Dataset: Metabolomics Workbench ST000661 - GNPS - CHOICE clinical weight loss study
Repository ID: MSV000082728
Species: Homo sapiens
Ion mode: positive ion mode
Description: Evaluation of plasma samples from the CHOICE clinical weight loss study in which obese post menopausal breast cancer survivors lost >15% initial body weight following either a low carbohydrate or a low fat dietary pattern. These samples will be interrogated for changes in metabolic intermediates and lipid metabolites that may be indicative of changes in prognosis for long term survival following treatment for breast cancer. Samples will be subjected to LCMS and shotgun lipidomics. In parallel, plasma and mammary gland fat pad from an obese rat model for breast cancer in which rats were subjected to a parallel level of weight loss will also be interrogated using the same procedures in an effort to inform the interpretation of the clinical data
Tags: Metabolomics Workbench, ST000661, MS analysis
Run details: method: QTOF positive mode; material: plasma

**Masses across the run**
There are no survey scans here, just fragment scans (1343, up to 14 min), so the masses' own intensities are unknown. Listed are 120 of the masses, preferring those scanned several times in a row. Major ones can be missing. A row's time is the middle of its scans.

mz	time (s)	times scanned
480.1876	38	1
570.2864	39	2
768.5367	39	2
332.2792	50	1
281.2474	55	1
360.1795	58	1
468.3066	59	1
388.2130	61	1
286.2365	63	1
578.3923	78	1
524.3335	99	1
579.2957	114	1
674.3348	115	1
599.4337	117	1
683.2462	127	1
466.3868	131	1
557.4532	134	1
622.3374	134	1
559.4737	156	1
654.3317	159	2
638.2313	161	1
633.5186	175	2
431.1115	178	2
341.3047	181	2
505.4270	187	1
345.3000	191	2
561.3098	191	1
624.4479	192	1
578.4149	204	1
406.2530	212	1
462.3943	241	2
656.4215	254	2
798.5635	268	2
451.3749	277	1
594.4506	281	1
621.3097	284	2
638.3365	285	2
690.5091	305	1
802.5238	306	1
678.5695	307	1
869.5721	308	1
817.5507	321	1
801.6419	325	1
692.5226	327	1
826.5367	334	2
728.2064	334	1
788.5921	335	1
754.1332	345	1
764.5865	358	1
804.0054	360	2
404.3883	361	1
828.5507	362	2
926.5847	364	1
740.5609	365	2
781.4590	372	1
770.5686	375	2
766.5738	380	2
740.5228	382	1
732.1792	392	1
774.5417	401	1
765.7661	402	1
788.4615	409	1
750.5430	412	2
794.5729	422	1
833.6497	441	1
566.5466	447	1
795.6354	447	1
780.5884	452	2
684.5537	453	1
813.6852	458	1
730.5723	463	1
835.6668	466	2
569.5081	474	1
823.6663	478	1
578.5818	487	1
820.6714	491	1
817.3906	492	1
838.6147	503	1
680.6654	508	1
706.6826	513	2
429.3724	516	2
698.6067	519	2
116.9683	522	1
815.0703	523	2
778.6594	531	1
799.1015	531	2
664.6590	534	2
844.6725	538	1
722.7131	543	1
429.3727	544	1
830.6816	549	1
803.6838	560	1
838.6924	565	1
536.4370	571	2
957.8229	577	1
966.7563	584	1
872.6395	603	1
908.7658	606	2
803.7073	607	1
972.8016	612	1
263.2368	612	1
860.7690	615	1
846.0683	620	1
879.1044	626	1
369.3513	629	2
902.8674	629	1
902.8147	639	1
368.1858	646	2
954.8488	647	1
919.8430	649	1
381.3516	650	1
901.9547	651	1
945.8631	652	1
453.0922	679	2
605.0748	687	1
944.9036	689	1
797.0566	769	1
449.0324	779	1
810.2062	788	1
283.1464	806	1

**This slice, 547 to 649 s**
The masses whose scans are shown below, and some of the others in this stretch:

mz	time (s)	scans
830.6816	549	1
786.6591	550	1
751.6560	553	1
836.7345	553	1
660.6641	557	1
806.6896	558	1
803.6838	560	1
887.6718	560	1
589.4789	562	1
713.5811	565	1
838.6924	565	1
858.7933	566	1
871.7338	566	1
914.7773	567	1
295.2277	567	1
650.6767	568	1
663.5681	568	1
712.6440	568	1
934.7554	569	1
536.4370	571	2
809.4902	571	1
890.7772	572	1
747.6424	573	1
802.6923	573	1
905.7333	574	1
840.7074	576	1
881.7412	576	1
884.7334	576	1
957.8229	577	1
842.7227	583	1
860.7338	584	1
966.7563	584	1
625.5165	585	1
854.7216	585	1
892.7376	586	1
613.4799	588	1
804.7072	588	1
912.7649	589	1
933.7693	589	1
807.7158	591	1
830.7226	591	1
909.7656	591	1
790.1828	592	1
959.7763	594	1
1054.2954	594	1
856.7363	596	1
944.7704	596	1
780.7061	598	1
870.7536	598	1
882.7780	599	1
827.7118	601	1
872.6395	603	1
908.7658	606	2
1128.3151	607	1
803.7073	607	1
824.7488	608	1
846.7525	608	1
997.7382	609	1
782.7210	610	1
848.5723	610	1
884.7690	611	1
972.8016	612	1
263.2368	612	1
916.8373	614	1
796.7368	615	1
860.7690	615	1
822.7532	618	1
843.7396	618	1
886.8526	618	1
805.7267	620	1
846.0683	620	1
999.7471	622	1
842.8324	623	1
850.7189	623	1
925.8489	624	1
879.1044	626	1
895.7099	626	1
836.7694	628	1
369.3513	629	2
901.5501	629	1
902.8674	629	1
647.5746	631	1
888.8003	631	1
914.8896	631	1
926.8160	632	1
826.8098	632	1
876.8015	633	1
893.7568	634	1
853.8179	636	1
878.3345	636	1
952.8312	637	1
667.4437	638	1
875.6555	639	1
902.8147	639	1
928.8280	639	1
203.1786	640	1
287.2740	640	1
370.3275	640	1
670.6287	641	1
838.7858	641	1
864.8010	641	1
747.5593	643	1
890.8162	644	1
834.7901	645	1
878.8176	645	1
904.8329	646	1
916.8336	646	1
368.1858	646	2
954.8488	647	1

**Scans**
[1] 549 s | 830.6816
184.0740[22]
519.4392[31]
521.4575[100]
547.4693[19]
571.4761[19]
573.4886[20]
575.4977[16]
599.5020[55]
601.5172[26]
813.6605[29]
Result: Ion formula probably C51H92NO7+.

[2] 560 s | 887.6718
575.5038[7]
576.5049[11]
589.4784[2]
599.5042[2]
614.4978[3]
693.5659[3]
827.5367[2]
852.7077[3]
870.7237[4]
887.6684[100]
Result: Ion formula probably C55H92NaO7+. Another ion of the same compound would help confirm this.

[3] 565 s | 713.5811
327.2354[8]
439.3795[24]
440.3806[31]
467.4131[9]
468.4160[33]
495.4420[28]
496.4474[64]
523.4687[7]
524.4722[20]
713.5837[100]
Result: Ion formula probably C47H78NaO3+. Another ion of the same compound would help confirm this.

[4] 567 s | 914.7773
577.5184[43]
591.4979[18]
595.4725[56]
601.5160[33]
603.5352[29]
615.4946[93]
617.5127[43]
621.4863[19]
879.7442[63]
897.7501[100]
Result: Ion formula probably C57H104NO7+.

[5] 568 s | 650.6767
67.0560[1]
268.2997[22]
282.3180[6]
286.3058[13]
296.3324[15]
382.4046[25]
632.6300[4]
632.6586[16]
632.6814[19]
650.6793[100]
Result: Ion formula probably C43H88NO2+. This scan alone may not settle the call. Estimated probability 0.74.
Chance of each structure for C43H87NO2 [M+H]+:
0.05 CCCCCCCCCCCCCCCCCCCCCCCC(=O)NC(CC)C(O)CCCCCCCCCCCCCCC (in silico)
0.05 CCCCCCCCCCCCCCCCCCCCCCCC(=O)NC(C)C(O)CCCCCCCCCCCCCCCC (in silico)
0.90 something else

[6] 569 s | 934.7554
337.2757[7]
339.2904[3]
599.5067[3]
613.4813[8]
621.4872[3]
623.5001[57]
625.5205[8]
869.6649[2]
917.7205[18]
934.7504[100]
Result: Fragments: 917.7205 C59H97O7+, 625.5205 C41H69O4+, 613.4813 C39H65O5+. Ion formula probably C59H100NO7+.

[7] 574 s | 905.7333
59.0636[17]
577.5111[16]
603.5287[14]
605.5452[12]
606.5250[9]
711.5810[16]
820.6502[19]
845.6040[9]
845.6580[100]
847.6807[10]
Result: Ion formula probably C57H97N2O6+. Another ion of the same compound would help confirm this. Estimated probability 0.65.

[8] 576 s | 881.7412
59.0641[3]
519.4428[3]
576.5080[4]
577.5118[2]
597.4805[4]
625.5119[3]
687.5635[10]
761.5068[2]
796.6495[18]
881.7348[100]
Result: Ion formula probably C56H98NO6+. The selected precursor is its M+1 isotope peak.

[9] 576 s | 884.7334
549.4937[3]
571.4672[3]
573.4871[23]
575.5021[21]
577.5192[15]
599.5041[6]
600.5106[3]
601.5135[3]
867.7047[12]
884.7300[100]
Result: Ion formula probably C55H98NO7+.

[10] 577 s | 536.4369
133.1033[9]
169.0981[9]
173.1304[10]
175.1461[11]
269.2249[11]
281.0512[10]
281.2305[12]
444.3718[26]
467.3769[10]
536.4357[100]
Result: Not annotated.

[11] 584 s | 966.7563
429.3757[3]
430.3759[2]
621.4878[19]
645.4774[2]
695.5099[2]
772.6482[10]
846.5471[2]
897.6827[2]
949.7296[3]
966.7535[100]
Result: Fragments: 949.7296 C63H97O6+, 772.6482 C48H86NO6+, 621.4878 C41H65O4+. Ion formula probably C63H100NO6+. Estimated probability 0.77. Class: Glycerolipids.

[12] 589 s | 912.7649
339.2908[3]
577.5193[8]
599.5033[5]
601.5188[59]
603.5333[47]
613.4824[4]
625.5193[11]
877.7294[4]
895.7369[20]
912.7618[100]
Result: Ion formula probably C57H102NO7+.

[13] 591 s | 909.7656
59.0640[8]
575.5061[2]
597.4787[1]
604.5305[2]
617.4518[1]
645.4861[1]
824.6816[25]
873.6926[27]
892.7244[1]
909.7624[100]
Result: Ion formula probably C57H101N2O6+. Another ion of the same compound would help confirm this.

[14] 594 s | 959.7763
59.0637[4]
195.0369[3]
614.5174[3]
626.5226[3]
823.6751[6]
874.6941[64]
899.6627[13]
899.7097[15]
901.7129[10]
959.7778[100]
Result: Ion formula probably C61H103N2O6+. Another ion of the same compound would help confirm this. Estimated probability 0.70.

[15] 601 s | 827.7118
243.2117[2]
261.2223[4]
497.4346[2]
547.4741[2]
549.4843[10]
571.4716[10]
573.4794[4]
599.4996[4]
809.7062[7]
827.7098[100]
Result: The ion is C53H95O6+. Another ion of the same compound would help confirm this. Estimated probability 0.91.

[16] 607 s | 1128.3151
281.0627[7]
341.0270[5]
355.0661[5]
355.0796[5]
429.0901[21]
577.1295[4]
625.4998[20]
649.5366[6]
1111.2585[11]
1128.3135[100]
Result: Likely siloxane background ion. This scan alone may not settle the call. Estimated probability 0.93.

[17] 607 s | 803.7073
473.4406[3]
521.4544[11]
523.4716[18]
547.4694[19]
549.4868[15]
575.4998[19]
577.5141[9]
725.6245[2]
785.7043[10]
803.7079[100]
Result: Ion formula probably C51H95O6+. Estimated probability 0.78. Class: Glycerolipids. This scan alone may not settle the call.

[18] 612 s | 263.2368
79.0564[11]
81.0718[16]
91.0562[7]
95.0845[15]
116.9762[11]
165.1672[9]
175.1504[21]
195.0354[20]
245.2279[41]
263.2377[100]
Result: Ion C18H31O+, likely [M+H]+ of C18H30O; structure open.

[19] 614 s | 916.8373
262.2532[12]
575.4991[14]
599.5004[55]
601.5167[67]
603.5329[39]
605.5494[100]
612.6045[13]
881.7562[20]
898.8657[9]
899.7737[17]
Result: Assigned product ions: 605.5494 C39H73O4+, 603.5329 C39H71O4+, 601.5167 C39H69O4+, 262.2532 C18H32N+. Ion formula probably C58H110NO6+.

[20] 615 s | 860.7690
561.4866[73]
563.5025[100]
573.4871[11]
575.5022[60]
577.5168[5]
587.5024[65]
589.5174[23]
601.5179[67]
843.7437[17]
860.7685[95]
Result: Level 3: TG 51:3 | C54H98O6 | [M+NH4]+.

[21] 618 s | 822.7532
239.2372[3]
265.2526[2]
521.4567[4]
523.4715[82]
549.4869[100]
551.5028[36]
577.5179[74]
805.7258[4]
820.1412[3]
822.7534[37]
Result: Assigned ions: 549.4869 C35H65O4+, 523.4715 C33H63O4+. Lipid: TG 48:1 (C51H96O6, [M+NH4]+).

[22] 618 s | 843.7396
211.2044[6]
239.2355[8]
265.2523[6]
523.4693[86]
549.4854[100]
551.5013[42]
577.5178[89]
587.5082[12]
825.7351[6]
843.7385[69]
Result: Appears at about the same time as scan 20, and the two masses fit one molecule, C54H98O6, as [M+NH4]+ there and [M+H]+ here. That would make the ion C54H99O6+.

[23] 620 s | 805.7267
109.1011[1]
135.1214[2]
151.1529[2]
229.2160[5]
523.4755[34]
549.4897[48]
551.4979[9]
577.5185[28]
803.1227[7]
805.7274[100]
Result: Comes out with scan 21, and together they fit one molecule, C51H96O6, as [M+NH4]+ there and [M+H]+ here. That would make the ion C51H97O6+.

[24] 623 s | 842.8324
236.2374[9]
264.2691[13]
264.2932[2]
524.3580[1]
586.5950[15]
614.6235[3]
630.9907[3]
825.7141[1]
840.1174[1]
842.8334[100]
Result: A weak lead: Cer 56:3;O2, C56H107NO3, [M+H]+. Estimated probability 0.61.

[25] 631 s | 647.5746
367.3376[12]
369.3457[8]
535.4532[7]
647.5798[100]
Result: Fragments: 535.4532 C37H59O2+, 367.3376 C27H43+. Ion C45H75O2+, likely [M+H]+ of C45H74O2; structure open. Estimated probability 0.76. Class: Steroids and steroid derivatives.

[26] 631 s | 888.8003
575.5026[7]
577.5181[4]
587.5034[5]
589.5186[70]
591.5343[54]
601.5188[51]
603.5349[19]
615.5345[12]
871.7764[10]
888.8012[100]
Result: Peaks explained: 871.7764 C56H103O6+, 615.5345 C40H71O4+, 603.5349 C39H71O4+, 601.5188 C39H69O4+, 591.5343 C38H71O4+, 589.5186 C38H69O4+. Level 3: TG 53:3 | C56H102O6 | [M+NH4]+.

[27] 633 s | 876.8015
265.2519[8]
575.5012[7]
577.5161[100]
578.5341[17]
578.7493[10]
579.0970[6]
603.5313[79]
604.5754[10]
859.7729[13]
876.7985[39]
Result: Fragment formulas: 859.7729 C55H103O6+, 575.5012 C37H67O4+, 265.2519 C18H33O+. triacylglycerol; TG 52:2; C55H102O6; [M+NH4]+.

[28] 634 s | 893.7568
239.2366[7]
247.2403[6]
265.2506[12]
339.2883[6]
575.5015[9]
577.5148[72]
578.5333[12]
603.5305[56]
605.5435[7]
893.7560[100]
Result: Comes out with scan 26, and together they fit one molecule, C56H102O6, as [M+NH4]+ there and [M+Na]+ here. That would make the ion C56H102NaO6+.

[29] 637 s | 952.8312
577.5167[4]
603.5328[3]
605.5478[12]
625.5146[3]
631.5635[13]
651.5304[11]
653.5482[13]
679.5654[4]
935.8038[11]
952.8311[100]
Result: Lipid: TG 58:6 (C61H106O6, [M+NH4]+).

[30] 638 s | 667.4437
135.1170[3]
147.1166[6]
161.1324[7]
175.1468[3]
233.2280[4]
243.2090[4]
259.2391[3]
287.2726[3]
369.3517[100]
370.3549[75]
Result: Small ions: 161.1324 C12H17+, 147.1166 C11H15+.

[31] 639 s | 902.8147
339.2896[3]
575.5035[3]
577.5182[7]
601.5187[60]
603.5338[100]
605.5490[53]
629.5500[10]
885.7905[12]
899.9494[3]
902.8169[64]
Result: Fragments: 603.5338 C39H71O4+, 601.5187 C39H69O4+. Lipid: TG 54:3 (C57H104O6, [M+NH4]+).

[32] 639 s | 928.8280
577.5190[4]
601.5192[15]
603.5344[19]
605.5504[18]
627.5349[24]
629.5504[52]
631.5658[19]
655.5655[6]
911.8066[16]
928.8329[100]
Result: triacylglycerol; TG 56:4; C59H106O6; [M+NH4]+.

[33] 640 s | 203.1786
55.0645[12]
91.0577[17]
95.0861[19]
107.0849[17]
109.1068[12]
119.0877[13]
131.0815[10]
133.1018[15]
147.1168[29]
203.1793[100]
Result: The ion is C15H23+. This scan alone may not settle the call.

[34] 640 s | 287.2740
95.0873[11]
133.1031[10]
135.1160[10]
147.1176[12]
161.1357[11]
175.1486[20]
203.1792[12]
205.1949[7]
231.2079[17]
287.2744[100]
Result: The ion is C21H35+. This scan alone may not settle the call.

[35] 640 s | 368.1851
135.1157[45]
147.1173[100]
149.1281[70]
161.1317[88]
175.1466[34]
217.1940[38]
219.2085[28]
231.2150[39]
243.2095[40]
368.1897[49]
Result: Ion formula probably C22H26NO4+.

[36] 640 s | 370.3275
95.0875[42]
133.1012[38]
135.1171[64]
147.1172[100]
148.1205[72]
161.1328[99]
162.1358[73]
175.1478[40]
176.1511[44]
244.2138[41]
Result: Small ions: 161.1328 C12H17+, 147.1172 C11H15+, 135.1171 C10H15+, 133.1012 C10H13+.

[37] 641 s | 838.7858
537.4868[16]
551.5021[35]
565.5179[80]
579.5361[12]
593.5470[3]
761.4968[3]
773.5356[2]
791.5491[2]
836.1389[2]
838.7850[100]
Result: Level 3: TG 49:0 | C52H100O6 | [M+NH4]+.

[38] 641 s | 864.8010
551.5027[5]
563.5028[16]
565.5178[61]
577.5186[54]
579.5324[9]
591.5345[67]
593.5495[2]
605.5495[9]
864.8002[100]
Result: Level 3: TG 51:1 | C54H102O6 | [M+NH4]+.

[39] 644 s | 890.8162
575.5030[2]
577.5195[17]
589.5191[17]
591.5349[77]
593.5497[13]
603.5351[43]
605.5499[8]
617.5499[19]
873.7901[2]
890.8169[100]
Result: Fragments: 603.5351 C39H71O4+, 591.5349 C38H71O4+. Level 3: TG 53:2 | C56H104O6 | [M+NH4]+.

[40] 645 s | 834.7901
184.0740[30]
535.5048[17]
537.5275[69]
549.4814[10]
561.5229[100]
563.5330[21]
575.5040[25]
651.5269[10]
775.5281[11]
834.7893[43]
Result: Ion C53H104NO5+, likely [M+NH4]+ of C53H100O5; structure open. Estimated probability 0.85. Class: Glycerolipids. This scan alone may not settle the call.

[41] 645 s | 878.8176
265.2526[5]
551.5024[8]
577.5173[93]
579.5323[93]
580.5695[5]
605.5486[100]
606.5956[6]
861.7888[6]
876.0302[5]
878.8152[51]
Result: [M+NH4]+ of TG 52:1, C55H104O6 (rule-based lipid annotation).

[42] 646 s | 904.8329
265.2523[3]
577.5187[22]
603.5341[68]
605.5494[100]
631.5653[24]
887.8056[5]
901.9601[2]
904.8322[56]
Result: Level 3: TG 54:2 | C57H106O6 | [M+NH4]+.

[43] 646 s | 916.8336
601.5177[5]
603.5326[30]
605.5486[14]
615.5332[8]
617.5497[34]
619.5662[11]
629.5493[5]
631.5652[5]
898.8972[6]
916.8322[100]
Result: Assigned product ions: 617.5497 C40H73O4+, 603.5326 C39H71O4+. triacylglycerol; TG 55:3; C58H106O6; [M+NH4]+. Sum composition; the individual chains are not resolved.

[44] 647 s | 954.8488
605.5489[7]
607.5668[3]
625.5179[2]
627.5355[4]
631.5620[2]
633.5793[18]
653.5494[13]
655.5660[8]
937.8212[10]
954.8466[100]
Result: Level 3: TG 58:5 | C61H108O6 | [M+NH4]+.

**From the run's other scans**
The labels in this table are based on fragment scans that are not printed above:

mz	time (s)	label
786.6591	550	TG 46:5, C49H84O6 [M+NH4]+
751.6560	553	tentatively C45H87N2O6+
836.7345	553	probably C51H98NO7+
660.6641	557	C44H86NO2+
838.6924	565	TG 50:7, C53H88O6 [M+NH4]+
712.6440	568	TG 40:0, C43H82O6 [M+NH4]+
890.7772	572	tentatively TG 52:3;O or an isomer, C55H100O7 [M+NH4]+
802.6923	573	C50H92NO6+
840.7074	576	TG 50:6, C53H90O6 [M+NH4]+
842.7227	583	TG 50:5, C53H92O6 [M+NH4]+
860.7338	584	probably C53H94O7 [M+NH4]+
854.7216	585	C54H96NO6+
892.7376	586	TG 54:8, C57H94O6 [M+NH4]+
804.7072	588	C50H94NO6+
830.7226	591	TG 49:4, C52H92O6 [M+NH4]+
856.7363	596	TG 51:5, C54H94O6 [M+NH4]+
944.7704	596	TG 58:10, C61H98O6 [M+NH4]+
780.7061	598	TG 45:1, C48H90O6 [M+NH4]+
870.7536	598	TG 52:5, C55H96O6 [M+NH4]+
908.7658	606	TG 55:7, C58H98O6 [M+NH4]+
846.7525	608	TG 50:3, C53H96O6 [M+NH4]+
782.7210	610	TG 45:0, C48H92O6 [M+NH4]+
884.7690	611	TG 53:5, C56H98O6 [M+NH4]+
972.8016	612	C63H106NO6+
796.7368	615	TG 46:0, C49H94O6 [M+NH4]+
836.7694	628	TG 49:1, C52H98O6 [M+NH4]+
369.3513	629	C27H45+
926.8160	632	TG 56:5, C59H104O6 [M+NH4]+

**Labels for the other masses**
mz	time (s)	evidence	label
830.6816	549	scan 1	tentatively C51H92NO7+
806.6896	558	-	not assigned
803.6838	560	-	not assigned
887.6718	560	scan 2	tentatively C55H92NaO7+
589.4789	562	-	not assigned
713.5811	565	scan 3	tentatively C47H78NaO3+
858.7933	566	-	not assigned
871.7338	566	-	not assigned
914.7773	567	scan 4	tentatively C57H104NO7+
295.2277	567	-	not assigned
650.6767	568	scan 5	tentatively C43H88NO2+
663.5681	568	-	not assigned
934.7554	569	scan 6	tentatively C59H100NO7+
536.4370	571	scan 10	not assigned
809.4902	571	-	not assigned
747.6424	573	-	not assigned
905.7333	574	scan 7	tentatively C57H97N2O6+
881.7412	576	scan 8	perhaps an isotope peak of C56H98NO6+
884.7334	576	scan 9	tentatively C55H98NO7+
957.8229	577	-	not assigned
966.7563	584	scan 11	tentatively C63H100NO6+
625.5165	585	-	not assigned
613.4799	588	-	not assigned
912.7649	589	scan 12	tentatively C57H102NO7+
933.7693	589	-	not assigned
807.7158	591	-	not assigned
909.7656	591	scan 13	tentatively C57H101N2O6+
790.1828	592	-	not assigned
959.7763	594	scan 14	tentatively C61H103N2O6+
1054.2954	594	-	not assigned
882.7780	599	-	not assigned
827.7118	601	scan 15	probably C53H95O6+
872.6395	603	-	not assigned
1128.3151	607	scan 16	probably a siloxane background ion
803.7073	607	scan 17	tentatively C51H95O6+
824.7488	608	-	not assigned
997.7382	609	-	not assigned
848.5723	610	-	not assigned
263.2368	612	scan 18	probably C18H30O [M+H]+
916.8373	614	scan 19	tentatively C58H110NO6+
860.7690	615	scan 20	TG 51:3, C54H98O6 [M+NH4]+
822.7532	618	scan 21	TG 48:1, C51H96O6 [M+NH4]+
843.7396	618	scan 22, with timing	probably [M+H]+ of the molecule that gives 860.7690 (TG 51:3)
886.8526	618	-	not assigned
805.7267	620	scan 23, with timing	probably [M+H]+ of the molecule that gives 822.7532 (TG 48:1)
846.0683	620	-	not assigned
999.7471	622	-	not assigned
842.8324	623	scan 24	tentatively Cer 56:3;O2, C56H107NO3 [M+H]+
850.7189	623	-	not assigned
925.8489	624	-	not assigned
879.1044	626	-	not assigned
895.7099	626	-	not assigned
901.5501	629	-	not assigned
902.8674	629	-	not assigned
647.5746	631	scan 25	probably C45H74O2 [M+H]+
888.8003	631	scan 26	TG 53:3, C56H102O6 [M+NH4]+
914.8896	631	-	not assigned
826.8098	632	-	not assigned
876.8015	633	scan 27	TG 52:2, C55H102O6 [M+NH4]+
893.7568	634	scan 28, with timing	probably [M+Na]+ of the molecule that gives 888.8003 (TG 53:3)
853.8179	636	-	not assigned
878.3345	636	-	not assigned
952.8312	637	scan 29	TG 58:6, C61H106O6 [M+NH4]+
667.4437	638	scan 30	not assigned
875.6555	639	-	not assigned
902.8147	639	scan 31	TG 54:3, C57H104O6 [M+NH4]+
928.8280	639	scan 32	TG 56:4, C59H106O6 [M+NH4]+
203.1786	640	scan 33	probably C15H23+
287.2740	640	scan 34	probably C21H35+
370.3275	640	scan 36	not assigned
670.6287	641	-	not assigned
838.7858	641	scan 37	TG 49:0, C52H100O6 [M+NH4]+
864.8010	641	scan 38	TG 51:1, C54H102O6 [M+NH4]+
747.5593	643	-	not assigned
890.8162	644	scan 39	TG 53:2, C56H104O6 [M+NH4]+
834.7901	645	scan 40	probably C53H100O5 [M+NH4]+
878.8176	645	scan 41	TG 52:1, C55H104O6 [M+NH4]+
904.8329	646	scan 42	TG 54:2, C57H106O6 [M+NH4]+
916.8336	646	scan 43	TG 55:3, C58H106O6 [M+NH4]+
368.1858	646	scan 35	tentatively C22H26NO4+
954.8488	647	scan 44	TG 58:5, C61H108O6 [M+NH4]+

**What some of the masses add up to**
- At 615 s, 2 masses probably come from one molecule, TG 51:3 (C54H98O6): 860.7690 [M+NH4]+ and 843.7396 [M+H]+.
- At 618 s, 2 masses probably come from one molecule, TG 48:1 (C51H96O6): 822.7532 [M+NH4]+ and 805.7267 [M+H]+.
- At 631 s, 2 masses probably come from one molecule, TG 53:3 (C56H102O6): 888.8003 [M+NH4]+ and 893.7568 [M+Na]+.